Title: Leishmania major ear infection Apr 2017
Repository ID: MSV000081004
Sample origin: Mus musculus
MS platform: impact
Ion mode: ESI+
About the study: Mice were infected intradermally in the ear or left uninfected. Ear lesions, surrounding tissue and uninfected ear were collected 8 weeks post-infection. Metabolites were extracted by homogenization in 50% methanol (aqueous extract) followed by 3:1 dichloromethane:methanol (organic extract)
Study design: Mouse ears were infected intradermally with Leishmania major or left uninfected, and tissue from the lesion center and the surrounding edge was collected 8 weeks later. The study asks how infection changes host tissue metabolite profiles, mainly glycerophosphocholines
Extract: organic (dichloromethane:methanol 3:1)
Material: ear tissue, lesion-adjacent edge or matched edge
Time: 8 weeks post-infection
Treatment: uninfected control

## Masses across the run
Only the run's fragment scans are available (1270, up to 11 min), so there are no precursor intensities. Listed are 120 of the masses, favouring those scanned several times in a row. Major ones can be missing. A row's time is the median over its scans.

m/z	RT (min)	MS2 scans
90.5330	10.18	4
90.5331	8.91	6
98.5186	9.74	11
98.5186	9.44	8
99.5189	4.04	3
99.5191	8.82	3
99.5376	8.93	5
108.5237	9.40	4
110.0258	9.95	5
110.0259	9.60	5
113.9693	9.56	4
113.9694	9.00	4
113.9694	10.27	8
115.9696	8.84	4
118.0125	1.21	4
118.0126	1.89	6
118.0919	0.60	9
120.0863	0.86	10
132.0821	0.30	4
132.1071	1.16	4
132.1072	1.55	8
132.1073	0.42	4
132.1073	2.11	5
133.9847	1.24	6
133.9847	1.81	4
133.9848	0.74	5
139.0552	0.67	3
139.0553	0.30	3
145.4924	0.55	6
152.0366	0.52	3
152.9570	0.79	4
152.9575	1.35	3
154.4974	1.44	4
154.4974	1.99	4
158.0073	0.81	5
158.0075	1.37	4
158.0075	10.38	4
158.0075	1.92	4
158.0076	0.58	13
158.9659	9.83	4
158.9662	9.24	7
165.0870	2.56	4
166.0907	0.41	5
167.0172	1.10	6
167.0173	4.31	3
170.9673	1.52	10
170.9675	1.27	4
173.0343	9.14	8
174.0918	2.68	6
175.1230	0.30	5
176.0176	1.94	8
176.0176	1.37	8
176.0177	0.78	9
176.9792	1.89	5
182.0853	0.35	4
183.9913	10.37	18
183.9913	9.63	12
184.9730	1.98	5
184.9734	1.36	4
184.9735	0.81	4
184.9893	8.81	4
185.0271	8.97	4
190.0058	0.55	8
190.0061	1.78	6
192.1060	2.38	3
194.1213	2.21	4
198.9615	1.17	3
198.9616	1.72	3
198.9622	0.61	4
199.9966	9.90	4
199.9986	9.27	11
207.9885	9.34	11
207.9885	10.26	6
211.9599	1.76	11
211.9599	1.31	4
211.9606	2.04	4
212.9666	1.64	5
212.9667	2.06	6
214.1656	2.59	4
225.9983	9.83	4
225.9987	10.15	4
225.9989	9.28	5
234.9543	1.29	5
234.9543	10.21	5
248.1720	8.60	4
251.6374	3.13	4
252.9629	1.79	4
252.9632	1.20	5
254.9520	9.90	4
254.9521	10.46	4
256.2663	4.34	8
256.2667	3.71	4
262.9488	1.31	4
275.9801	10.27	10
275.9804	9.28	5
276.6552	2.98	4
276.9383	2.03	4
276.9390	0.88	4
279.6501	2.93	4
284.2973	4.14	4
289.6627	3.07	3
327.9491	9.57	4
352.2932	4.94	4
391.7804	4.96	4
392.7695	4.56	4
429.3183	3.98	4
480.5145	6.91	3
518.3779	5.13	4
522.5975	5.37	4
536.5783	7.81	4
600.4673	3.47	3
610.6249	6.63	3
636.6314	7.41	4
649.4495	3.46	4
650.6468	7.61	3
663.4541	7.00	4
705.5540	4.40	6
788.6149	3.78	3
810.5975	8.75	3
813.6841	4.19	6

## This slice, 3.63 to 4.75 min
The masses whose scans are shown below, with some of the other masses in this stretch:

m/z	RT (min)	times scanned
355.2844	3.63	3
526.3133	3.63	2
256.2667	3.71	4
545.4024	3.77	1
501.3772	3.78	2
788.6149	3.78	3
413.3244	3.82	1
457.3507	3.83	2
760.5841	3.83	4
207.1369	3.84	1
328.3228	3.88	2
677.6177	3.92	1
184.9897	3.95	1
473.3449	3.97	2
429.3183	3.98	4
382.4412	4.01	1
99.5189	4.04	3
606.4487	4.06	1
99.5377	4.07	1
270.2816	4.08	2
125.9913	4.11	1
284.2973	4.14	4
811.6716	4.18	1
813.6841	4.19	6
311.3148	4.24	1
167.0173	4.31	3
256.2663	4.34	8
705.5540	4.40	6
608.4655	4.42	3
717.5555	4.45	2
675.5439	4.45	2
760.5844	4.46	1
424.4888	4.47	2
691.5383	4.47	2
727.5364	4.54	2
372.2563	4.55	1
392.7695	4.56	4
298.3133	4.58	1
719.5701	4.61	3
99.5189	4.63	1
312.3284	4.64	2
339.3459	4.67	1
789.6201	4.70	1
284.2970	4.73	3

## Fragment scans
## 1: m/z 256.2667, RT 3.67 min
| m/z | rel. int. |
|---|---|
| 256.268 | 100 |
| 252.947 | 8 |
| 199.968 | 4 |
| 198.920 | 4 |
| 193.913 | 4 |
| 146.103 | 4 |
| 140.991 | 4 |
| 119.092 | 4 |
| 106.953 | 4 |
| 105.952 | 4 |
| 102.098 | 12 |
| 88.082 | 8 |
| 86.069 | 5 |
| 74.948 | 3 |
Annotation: No annotation.

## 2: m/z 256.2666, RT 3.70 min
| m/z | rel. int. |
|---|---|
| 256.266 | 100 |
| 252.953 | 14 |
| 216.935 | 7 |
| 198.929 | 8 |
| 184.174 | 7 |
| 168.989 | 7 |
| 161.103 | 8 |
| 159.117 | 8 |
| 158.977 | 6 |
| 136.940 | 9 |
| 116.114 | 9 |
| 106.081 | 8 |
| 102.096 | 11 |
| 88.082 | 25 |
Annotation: Unknown.

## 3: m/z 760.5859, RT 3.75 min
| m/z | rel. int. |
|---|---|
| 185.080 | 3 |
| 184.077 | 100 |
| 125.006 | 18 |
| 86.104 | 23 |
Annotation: Likely formula C42H82NO8P ([M+H]+, ion C42H83NO8P+). Class: Glycerophospholipids. A better scan would help confirm this.
Peaks:
184.077 C12H10NO+

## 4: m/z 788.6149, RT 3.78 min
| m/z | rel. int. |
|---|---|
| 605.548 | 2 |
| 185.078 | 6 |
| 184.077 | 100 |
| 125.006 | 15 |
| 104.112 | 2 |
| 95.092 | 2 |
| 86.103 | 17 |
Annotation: Probably PC 36:1, C44H86NO8P, as [M+H]+. A better scan would help confirm this.
Peaks:
184.077 C12H10NO+

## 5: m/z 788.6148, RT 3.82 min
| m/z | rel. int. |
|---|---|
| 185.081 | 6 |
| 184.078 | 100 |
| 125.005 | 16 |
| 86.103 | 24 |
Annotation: Likely formula C44H86NO8P ([M+H]+, ion C44H87NO8P+). A better scan would help confirm this.
Peaks:
184.078 C12H10NO+

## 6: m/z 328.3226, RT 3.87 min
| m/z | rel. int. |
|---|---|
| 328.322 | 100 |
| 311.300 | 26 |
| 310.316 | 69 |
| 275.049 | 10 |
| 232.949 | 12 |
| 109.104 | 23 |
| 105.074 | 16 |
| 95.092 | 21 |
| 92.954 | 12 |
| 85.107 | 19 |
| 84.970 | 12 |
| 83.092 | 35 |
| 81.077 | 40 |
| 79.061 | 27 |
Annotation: Best ion formula, uncertain: C20H42NO2+.

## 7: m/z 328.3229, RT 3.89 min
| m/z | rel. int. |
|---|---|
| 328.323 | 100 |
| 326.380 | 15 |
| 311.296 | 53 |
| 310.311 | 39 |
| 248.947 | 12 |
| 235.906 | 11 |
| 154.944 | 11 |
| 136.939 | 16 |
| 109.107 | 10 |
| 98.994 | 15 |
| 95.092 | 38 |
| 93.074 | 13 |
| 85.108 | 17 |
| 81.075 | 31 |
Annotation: Best ion formula, uncertain: C20H42NO2+.

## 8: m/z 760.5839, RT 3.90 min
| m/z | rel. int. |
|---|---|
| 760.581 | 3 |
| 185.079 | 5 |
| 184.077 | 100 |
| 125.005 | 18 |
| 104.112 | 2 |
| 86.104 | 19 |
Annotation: A weak lead: PC 34:1, C42H82NO8P, [M+H]+. This spectrum alone may not be enough to confirm it.
Peaks:
760.581 C42H83NO8P+ (precursor)
184.077 C12H10NO+

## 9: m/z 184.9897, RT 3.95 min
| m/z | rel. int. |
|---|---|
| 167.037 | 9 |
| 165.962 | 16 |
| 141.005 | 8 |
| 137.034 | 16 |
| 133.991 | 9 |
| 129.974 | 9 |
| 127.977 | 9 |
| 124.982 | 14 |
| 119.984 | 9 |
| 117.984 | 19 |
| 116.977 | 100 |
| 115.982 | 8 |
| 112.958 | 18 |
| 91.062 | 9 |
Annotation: Reads as inorganic or metal-containing ion. A better scan would help confirm this.

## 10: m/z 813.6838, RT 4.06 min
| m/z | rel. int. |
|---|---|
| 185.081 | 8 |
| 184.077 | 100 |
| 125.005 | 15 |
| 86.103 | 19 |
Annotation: Likely formula C47H93N2O6P ([M+H]+, ion C47H94N2O6P+).
Peaks:
184.077 C12H10NO+

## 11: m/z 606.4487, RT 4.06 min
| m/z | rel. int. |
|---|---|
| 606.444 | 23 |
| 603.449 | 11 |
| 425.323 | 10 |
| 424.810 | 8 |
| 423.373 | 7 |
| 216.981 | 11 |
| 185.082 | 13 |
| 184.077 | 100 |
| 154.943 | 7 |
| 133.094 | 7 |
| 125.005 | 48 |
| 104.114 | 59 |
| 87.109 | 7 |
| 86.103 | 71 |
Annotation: Likely formula C32H64NO7P ([M+H]+, ion C32H65NO7P+). Much of the strong signal is not assigned to this ion.

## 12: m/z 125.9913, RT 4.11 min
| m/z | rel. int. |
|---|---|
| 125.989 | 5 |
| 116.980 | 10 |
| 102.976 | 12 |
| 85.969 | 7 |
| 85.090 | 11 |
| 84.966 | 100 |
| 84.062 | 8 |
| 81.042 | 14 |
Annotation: Reads as inorganic or metal-containing ion.

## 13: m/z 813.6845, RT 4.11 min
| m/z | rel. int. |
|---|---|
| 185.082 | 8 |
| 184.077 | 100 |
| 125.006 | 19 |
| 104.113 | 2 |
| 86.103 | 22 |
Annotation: Probably SM 42:2;O2, C47H93N2O6P, as [M+H]+. A better scan would help confirm this.
Peaks:
184.077 C12H10NO+

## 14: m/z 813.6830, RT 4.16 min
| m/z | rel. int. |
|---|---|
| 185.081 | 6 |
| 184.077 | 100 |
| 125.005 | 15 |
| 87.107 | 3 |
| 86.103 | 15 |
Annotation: Likely formula C47H93N2O6P ([M+H]+, ion C47H94N2O6P+).
Peaks:
184.077 C12H10NO+

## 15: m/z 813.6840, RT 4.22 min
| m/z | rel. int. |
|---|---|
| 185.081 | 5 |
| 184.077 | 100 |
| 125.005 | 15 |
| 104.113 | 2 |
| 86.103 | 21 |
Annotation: Probably SM 42:2;O2, C47H93N2O6P, as [M+H]+. A better scan would help confirm this.
Peaks:
184.077 C12H10NO+

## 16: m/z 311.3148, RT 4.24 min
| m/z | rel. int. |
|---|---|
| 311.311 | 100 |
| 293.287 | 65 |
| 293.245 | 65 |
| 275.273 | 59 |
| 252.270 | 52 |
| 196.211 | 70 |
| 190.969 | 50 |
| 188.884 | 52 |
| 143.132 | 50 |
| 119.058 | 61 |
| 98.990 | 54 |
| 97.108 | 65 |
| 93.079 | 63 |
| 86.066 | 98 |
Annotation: No confident match or formula.

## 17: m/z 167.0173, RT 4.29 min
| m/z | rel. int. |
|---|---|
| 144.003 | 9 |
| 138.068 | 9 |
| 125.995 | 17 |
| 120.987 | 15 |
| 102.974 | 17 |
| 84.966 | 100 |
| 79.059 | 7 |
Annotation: Reads as inorganic or metal-containing ion.

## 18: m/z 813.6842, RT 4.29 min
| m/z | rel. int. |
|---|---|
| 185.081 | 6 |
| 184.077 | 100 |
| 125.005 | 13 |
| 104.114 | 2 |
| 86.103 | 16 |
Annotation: Likely formula C47H93N2O6P ([M+H]+, ion C47H94N2O6P+).
Peaks:
184.077 C12H10NO+

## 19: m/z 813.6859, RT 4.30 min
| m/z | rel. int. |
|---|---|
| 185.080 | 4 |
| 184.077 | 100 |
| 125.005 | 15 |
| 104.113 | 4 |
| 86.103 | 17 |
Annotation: Likely formula C47H93N2O6P ([M+H]+, ion C47H94N2O6P+). Class: Sphingolipids.
Peaks:
184.077 C12H10NO+

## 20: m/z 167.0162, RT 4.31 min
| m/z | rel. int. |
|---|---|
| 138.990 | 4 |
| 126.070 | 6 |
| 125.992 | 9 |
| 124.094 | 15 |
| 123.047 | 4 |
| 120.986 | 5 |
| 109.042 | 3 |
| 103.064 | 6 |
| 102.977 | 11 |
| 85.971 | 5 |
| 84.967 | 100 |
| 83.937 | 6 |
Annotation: Reads as inorganic or metal-containing ion. A better scan would help confirm this.

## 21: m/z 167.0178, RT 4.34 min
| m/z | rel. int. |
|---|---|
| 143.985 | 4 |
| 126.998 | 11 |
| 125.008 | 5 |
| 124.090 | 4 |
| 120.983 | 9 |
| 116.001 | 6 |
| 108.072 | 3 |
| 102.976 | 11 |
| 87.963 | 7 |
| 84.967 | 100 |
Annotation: Reads as inorganic or metal-containing ion.

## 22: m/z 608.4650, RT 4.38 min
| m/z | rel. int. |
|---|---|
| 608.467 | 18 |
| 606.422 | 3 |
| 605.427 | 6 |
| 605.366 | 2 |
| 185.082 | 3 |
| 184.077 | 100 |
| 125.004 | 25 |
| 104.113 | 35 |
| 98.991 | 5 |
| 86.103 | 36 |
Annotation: Probably PC O-24:0, C32H66NO7P, as [M+H]+.
Peaks:
608.467 C32H67NO7P+ (precursor)
184.077 C12H10NO+

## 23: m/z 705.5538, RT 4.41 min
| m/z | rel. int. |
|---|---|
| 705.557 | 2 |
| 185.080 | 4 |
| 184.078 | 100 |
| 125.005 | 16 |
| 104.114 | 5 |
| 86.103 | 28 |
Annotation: Candidate ion formulas, none certain: C38H78N2O7P+, score 0.09.

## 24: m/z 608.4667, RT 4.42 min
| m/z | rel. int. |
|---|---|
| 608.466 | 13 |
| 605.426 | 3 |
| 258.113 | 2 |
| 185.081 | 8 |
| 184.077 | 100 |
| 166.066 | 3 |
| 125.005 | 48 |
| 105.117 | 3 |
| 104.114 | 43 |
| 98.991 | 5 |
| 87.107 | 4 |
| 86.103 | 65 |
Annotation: Probably PC O-24:0, C32H66NO7P, as [M+H]+. Much of the strong signal is not assigned to this ion.

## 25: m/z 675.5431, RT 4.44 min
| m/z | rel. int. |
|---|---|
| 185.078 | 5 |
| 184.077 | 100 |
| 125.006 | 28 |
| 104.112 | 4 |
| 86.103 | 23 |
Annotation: Probably SM 32:1;O2, C37H75N2O6P, as [M+H]+. A better scan would help confirm this.
Peaks:
184.077 C12H10NO+

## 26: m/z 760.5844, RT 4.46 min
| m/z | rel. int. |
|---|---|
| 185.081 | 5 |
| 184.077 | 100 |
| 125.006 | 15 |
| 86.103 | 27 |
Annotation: Likely formula C42H82NO8P ([M+H]+, ion C42H83NO8P+). A better scan would help confirm this.
Peaks:
184.077 C12H10NO+

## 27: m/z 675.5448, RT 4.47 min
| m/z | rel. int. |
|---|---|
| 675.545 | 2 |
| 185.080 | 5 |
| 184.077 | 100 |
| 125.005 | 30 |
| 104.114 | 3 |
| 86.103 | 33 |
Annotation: Probably SM 32:1;O2, C37H75N2O6P, as [M+H]+. A better scan would help confirm this.
Peaks:
675.545 C37H76N2O6P+ (precursor)
184.077 C12H10NO+

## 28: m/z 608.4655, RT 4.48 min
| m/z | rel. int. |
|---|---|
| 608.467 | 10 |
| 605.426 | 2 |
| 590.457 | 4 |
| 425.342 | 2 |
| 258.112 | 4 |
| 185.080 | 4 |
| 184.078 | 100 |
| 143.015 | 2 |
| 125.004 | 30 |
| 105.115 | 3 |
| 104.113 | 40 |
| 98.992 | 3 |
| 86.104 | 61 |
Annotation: Likely formula C32H66NO7P ([M+H]+, ion C32H67NO7P+).
Peaks:
608.467 C32H67NO7P+ (precursor)
590.457 C32H65NO6P+ (loss of H2O)
184.078 C12H10NO+

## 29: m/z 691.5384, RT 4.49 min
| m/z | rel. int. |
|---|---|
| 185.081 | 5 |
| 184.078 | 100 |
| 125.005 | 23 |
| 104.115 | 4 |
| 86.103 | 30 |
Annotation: Best ion formula, uncertain: C37H76N2O7P+.
Peaks:
184.078 C12H10NO+

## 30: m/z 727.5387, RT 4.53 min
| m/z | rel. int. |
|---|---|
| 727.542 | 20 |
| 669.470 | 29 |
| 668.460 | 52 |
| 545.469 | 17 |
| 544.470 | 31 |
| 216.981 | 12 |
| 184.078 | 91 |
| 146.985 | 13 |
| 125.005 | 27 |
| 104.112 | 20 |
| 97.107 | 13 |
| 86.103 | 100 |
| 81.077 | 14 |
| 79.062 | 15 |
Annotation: Best ion formula, uncertain: C38H77N2NaO7P+.
Peaks:
727.542 C38H77N2NaO7P+ (precursor)
668.460 C35H68NNaO7P+ (loss of C3H9N)
184.078 C12H10NO+
146.985 C4H4O4P+

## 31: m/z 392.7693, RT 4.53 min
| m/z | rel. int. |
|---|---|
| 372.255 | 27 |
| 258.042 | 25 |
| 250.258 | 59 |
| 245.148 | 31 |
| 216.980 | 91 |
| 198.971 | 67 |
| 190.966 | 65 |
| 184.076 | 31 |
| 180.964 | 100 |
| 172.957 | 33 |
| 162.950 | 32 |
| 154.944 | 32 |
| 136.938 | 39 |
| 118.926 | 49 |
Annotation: Reads as inorganic or metal-containing ion. A better scan would help confirm this.

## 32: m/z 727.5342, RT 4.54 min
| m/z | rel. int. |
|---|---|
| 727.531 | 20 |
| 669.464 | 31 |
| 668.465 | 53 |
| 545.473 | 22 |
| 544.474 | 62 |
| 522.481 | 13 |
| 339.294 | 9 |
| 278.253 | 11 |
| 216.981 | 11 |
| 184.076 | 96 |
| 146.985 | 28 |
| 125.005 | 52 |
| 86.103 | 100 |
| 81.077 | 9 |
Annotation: Best ion formula, uncertain: C38H77N2NaO7P+.
Peaks:
727.531 C38H77N2NaO7P+ (precursor)
669.464 C34H67N2NaO7P+ (loss of C4H10)
668.465 C35H68NNaO7P+ (loss of C3H9N)
184.076 C12H10NO+
146.985 C4H4O4P+

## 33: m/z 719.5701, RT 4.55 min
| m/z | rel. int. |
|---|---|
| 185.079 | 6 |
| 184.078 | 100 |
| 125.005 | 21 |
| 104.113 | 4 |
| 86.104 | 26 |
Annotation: Best ion formula, uncertain: C39H80N2O7P+. A better scan would help confirm this.
Peaks:
184.078 C12H10NO+

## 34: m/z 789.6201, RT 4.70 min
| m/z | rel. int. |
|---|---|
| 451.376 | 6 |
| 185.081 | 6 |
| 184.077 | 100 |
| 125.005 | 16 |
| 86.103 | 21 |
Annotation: Probably PC 36:1, C44H86NO8P, as [M+H]+. What was isolated is the M+1 isotope of that ion.

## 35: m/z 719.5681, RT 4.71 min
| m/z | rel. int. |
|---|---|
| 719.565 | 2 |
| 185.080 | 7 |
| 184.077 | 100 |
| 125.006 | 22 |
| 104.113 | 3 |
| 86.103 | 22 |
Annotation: Likely formula C39H79N2O7P ([M+H]+, ion C39H80N2O7P+).
Peaks:
184.077 C12H10NO+

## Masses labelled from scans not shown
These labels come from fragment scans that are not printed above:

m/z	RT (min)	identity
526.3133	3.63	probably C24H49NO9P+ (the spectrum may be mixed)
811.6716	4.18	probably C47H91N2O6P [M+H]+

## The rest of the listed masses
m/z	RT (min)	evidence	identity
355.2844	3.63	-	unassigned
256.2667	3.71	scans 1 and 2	unassigned
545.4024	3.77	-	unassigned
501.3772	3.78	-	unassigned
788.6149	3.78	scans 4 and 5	likely PC 36:1, C44H86NO8P [M+H]+
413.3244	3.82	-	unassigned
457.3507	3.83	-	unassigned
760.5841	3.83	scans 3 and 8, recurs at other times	tentatively PC 34:1, C42H82NO8P [M+H]+ (perhaps background, or a peak's tail)
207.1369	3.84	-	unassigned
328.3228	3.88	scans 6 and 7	tentatively C20H42NO2+
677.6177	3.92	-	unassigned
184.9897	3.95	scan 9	probably an inorganic or metal-containing ion
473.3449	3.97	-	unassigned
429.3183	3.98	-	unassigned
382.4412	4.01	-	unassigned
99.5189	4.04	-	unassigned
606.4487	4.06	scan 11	probably C32H64NO7P [M+H]+ (the spectrum may be mixed)
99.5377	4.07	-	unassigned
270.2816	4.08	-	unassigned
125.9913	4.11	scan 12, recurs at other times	probably an inorganic or metal-containing ion (perhaps background, or a peak's tail)
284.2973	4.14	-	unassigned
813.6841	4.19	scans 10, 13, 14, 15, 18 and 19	likely SM 42:2;O2, C47H93N2O6P [M+H]+
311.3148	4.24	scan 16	unassigned
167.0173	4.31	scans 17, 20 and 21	probably an inorganic or metal-containing ion
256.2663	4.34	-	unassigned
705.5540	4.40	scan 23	unassigned
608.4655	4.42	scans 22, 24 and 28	likely PC O-24:0, C32H66NO7P [M+H]+
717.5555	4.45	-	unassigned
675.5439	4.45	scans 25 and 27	likely SM 32:1;O2, C37H75N2O6P [M+H]+
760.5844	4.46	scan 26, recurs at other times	probably C42H82NO8P [M+H]+ (perhaps background, or a peak's tail)
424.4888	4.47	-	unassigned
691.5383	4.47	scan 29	tentatively C37H76N2O7P+
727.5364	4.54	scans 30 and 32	tentatively C38H77N2NaO7P+
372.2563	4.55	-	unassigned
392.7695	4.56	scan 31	probably an inorganic or metal-containing ion
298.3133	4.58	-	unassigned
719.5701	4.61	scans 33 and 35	probably C39H79N2O7P [M+H]+
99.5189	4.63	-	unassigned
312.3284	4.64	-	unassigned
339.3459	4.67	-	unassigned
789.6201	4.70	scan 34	perhaps an isotope peak of C44H87NO8P+
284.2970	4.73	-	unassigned